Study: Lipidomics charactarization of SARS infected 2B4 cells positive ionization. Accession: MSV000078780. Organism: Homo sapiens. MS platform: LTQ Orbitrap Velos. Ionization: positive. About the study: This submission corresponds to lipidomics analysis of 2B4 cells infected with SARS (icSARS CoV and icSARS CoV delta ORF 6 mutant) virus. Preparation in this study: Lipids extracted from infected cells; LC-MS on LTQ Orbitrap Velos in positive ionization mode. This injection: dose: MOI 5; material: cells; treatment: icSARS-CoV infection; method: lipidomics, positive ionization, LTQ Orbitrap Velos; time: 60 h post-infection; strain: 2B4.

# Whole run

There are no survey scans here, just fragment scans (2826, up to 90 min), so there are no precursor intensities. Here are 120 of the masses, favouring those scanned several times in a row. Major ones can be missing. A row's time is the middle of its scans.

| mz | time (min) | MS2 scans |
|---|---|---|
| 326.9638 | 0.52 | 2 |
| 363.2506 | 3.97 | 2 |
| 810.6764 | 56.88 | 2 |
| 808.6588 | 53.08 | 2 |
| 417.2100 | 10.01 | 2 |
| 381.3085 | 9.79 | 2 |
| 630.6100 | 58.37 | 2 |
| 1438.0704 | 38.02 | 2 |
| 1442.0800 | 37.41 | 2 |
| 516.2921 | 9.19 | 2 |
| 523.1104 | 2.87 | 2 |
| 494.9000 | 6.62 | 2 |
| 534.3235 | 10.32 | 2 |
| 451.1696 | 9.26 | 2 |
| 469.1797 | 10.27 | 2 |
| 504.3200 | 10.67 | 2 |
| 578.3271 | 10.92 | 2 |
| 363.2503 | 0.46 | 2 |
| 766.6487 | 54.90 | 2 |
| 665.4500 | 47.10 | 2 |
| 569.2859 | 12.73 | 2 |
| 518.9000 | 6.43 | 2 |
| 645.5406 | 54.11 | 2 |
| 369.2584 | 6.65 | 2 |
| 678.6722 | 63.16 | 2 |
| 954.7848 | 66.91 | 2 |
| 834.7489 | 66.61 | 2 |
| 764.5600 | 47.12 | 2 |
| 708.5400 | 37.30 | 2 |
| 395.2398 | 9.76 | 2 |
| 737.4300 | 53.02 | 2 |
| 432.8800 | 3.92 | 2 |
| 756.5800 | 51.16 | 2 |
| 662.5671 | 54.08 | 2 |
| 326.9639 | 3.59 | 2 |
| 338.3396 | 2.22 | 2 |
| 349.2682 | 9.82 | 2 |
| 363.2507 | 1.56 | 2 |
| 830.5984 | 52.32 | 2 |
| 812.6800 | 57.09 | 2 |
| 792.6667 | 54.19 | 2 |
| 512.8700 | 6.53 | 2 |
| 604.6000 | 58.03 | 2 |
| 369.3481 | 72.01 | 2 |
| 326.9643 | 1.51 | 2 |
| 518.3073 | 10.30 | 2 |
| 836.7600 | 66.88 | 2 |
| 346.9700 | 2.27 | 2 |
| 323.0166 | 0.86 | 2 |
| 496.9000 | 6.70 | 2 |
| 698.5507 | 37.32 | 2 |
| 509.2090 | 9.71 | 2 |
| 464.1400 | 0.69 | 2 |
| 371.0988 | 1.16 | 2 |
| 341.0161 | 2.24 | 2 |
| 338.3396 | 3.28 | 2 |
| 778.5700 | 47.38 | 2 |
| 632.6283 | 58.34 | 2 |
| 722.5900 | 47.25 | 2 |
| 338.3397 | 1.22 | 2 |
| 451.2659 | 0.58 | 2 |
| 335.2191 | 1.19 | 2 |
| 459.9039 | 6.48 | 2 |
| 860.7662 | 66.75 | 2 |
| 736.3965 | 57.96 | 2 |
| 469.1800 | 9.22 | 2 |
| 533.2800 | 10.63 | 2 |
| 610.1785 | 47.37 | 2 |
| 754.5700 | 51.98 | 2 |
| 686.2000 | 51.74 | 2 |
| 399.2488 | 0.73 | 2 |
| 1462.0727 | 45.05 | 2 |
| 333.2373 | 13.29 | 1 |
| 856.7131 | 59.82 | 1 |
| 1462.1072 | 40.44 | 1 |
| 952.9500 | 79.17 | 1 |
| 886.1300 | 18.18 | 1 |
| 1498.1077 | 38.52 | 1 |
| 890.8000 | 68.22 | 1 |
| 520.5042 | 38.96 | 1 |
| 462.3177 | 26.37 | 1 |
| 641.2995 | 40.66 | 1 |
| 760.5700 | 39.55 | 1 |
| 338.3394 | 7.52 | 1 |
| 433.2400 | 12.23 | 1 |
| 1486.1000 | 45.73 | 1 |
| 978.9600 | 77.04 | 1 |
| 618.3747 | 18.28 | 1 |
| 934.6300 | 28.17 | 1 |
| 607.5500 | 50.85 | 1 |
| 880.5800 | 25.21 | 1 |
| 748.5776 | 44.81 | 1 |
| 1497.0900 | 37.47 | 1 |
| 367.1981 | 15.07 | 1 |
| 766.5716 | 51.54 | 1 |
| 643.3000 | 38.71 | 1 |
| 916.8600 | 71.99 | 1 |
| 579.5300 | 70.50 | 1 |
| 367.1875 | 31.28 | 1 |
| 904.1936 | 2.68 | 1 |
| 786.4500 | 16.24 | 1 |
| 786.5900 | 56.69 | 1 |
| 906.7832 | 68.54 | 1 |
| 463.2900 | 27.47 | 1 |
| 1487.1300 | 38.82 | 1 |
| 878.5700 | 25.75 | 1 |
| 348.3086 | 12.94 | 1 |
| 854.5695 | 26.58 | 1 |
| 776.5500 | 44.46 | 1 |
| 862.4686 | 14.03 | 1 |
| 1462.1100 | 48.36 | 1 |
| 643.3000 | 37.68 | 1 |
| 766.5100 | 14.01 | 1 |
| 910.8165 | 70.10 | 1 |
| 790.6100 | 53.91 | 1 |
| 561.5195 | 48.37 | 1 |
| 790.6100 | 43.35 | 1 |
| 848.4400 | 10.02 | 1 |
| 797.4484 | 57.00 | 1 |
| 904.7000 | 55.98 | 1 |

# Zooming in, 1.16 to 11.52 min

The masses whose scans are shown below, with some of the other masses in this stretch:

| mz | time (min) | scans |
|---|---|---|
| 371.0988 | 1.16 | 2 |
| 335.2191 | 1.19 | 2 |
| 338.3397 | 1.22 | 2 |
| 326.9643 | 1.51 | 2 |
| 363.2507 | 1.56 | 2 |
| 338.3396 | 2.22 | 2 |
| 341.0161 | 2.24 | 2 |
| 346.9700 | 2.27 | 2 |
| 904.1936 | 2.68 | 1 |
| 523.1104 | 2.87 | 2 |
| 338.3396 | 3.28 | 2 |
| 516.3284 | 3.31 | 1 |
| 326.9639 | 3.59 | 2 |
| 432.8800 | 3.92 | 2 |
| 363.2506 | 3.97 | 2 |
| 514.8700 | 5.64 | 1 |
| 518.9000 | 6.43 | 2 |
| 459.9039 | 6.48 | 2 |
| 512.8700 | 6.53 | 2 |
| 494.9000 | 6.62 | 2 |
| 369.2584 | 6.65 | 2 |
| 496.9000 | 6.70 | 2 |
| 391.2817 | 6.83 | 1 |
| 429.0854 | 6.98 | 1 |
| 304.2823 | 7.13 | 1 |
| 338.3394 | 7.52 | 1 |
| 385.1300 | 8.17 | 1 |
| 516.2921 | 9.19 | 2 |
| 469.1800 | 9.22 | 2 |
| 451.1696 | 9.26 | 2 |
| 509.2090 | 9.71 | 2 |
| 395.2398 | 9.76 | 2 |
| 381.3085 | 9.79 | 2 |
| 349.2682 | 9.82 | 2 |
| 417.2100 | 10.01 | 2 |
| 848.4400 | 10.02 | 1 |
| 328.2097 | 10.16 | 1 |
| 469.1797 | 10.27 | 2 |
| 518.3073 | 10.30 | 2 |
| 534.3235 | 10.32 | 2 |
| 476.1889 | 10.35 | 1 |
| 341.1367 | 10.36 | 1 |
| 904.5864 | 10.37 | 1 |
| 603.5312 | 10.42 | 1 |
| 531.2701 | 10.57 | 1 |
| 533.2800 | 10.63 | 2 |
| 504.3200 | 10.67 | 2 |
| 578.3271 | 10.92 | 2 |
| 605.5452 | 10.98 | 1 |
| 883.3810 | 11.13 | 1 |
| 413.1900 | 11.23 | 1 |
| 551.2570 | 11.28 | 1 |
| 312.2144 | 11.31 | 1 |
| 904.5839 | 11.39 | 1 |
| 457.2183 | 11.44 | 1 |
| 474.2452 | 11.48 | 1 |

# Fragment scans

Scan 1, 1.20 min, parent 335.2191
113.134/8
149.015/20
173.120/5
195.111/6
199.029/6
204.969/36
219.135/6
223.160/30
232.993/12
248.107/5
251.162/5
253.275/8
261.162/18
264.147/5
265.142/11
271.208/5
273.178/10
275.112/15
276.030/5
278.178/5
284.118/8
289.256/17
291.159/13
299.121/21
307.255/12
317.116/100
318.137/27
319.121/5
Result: Ion formula probably C20H31O4+. A better scan would help confirm this. Some main peaks are unassigned, so the spectrum may be mixed.

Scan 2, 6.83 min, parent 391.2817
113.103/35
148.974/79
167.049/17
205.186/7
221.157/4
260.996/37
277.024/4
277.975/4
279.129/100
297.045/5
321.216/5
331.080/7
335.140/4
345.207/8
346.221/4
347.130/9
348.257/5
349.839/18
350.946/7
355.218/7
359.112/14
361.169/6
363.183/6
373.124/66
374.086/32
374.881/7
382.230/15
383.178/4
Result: Ion formula probably C24H39O4+. A better scan would help confirm this. Some main peaks are unassigned, so the spectrum may be mixed.

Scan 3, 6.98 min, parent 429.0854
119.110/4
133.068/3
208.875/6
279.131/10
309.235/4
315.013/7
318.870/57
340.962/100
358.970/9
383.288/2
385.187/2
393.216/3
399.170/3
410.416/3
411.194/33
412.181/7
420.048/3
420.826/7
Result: Likely siloxane background ion. A better scan would help confirm this.

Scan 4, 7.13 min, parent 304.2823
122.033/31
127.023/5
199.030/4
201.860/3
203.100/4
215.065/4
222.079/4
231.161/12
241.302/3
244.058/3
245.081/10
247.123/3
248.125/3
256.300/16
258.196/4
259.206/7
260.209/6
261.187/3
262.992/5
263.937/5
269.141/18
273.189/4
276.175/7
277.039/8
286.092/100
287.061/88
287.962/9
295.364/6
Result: Ion formula probably C17H38NO3+. A better scan would help confirm this. Some main peaks are unassigned, so the spectrum may be mixed.

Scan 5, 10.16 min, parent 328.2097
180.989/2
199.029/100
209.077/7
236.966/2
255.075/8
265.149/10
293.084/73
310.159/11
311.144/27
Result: Ion formula probably C17H30NO5+. A better scan would help confirm this. Some main peaks are unassigned, so the spectrum may be mixed.

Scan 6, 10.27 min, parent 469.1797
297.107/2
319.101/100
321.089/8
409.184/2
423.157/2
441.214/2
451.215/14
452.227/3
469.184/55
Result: Ion formula probably C24H30NaO8+. A better scan would help confirm this. Some main peaks are unassigned, so the spectrum may be mixed.

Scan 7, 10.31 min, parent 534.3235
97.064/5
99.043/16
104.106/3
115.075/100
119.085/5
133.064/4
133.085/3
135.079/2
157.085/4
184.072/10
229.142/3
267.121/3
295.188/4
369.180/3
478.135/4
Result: Formula candidates: C26H48NO10+ 0.38.

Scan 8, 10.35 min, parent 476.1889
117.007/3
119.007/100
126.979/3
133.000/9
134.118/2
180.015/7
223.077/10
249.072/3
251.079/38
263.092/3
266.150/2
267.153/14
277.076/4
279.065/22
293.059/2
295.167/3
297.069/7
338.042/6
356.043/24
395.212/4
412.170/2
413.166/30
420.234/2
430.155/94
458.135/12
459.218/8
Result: Ion formula probably C24H30NO9+. A better scan would help confirm this. Some main peaks are unassigned, so the spectrum may be mixed.

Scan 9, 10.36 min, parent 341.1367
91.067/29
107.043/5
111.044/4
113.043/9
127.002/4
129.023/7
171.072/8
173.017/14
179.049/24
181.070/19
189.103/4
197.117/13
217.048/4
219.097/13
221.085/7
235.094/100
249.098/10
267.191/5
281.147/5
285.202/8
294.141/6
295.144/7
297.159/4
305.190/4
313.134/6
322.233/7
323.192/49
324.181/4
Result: Ion formula probably C20H21O5+. A better scan would help confirm this.

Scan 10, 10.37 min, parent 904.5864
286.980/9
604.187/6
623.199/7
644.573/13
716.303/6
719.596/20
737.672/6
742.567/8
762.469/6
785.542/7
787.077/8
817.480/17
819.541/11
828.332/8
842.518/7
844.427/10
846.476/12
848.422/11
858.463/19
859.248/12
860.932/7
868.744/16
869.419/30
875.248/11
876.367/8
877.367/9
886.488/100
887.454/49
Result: Ion formula probably C47H87NO13P+. A better scan would help confirm this. Some main peaks are unassigned, so the spectrum may be mixed.

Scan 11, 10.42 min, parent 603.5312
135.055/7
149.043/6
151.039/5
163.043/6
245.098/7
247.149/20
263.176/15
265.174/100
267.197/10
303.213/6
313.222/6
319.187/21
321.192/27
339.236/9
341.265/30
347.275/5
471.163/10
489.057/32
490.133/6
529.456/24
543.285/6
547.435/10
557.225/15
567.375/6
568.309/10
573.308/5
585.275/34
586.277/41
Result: Ion formula probably C39H71O4+.

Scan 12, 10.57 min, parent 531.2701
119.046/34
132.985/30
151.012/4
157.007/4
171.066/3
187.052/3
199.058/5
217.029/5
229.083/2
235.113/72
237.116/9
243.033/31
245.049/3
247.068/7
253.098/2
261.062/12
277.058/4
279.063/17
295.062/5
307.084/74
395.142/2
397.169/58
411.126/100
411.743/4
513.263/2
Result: Ion formula probably C33H39O6+. This ion alone may not settle the call. Some main peaks are unassigned, so the spectrum may be mixed.

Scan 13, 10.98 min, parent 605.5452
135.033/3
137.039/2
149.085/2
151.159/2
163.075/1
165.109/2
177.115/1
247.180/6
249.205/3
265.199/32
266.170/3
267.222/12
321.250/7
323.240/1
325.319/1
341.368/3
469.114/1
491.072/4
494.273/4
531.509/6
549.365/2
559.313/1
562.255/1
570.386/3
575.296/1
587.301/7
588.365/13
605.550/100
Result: Ion formula probably C39H73O4+. A better scan would help confirm this.

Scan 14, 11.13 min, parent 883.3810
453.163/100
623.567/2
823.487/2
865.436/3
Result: Ion formula probably C48H49F2N10O5+. A better scan would help confirm this.
Structure candidates for C48H48F2N10O5 [M+H]+, most likely first: Orforglipron, Cc1cc(-n2nc3c(c2-n2ccn(-c4ccc5c(cnn5C)c4F)c2=O)C(C)N(C(=O)c2cc4cc(C5CCOC(C)(C)C5)ccc4n2C2(c4noc(=O)[nH]4)CC2C)CC3)cc(C)c1F (0.14); something else (0.86)

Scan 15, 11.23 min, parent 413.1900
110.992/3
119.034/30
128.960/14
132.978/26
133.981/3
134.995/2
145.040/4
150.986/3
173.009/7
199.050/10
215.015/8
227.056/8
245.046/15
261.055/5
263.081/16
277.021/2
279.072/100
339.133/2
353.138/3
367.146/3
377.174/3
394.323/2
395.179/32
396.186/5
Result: Neutral losses: H2O to 395.179. Ion formula probably C22H30NaO6+. A better scan would help confirm this. Some main peaks are unassigned, so the spectrum may be mixed.

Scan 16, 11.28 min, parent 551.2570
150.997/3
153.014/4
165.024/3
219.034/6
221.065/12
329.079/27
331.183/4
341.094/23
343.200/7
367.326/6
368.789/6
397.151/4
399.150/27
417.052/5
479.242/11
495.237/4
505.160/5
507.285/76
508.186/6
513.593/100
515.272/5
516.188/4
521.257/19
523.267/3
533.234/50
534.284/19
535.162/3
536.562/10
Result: Ion formula probably C30H40NaO8+. A better scan would help confirm this.

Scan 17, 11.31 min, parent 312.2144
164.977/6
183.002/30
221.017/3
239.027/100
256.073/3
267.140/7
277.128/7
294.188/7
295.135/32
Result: The ion is C17H30NO4+. A better scan would help confirm this. Some main peaks are unassigned, so the spectrum may be mixed.

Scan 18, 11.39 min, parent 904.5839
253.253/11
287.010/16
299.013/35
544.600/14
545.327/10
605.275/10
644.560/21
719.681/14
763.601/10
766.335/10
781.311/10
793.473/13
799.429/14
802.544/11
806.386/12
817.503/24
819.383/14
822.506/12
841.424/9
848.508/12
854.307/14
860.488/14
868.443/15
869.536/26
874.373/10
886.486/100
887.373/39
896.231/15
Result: Ion formula probably C47H87NO13P+. A better scan would help confirm this.

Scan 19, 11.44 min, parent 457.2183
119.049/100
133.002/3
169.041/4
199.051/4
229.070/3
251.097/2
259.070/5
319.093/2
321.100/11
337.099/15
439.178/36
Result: Ion formula probably C26H33O7+. This ion alone may not settle the call.

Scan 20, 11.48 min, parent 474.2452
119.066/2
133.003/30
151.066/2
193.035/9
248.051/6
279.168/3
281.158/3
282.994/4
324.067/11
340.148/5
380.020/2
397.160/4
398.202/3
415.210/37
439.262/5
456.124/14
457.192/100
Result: Ion formula probably C26H36NO7+. A better scan would help confirm this. Some main peaks are unassigned, so the spectrum may be mixed.

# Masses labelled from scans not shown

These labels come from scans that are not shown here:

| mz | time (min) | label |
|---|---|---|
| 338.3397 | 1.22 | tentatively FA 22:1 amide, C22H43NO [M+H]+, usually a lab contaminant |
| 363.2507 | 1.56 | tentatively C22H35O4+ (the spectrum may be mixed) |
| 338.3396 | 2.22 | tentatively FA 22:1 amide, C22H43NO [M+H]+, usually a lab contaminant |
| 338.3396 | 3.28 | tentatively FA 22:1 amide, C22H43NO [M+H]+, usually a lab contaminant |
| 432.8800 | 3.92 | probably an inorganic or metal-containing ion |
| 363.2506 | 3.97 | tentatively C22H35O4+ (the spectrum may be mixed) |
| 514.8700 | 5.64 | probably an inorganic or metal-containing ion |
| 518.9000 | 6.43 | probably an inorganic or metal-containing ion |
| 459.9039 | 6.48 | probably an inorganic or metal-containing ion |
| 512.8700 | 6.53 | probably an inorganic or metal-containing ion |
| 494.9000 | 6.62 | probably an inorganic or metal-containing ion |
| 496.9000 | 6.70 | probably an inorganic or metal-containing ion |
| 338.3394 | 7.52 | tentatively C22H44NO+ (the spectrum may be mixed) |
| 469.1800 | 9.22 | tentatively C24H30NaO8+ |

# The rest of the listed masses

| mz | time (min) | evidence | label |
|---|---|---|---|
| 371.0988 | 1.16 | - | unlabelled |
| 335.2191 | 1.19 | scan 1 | tentatively C20H31O4+ (the spectrum may be mixed) |
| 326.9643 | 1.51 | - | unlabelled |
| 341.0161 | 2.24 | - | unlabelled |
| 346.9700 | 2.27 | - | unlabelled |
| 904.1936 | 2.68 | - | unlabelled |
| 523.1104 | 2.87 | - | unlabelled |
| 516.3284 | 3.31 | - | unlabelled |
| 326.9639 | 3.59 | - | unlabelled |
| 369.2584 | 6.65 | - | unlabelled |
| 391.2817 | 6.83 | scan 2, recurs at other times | tentatively C24H39O4+ (the spectrum may be mixed) (perhaps background, or a peak's tail) |
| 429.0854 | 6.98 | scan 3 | probably a siloxane background ion |
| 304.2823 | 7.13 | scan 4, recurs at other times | tentatively C17H38NO3+ (the spectrum may be mixed) (perhaps background, or a peak's tail) |
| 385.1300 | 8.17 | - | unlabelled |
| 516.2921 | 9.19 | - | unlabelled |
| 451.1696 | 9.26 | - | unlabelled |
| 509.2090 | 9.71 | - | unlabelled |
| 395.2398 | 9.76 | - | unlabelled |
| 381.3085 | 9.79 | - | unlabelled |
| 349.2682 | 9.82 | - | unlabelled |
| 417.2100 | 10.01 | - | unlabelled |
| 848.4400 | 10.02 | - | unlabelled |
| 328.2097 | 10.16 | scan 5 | tentatively C17H30NO5+ (the spectrum may be mixed) |
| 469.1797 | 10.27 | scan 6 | tentatively C24H30NaO8+ (the spectrum may be mixed) |
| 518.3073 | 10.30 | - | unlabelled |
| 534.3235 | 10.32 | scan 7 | unlabelled |
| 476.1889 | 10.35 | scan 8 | tentatively C24H30NO9+ (the spectrum may be mixed) |
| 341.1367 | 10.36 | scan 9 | tentatively C20H21O5+ |
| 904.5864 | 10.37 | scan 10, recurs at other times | tentatively C47H87NO13P+ (the spectrum may be mixed) (perhaps background, or a peak's tail) |
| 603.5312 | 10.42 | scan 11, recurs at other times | tentatively C39H71O4+ (perhaps background, or a peak's tail) |
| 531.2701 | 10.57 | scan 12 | tentatively C33H39O6+ (the spectrum may be mixed) |
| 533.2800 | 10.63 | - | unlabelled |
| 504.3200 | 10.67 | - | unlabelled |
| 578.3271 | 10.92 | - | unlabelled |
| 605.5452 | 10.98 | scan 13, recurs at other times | tentatively C39H73O4+ (perhaps background, or a peak's tail) |
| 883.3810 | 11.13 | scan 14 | tentatively C48H49F2N10O5+ |
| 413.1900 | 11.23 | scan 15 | tentatively C22H30NaO6+ (the spectrum may be mixed) |
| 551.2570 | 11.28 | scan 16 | tentatively C30H40NaO8+ |
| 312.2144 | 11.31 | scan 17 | probably C17H30NO4+ (the spectrum may be mixed) |
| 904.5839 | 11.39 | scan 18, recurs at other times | tentatively C47H87NO13P+ (perhaps background, or a peak's tail) |
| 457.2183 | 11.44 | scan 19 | tentatively C26H33O7+ |
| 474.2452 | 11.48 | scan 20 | tentatively C26H36NO7+ (the spectrum may be mixed) |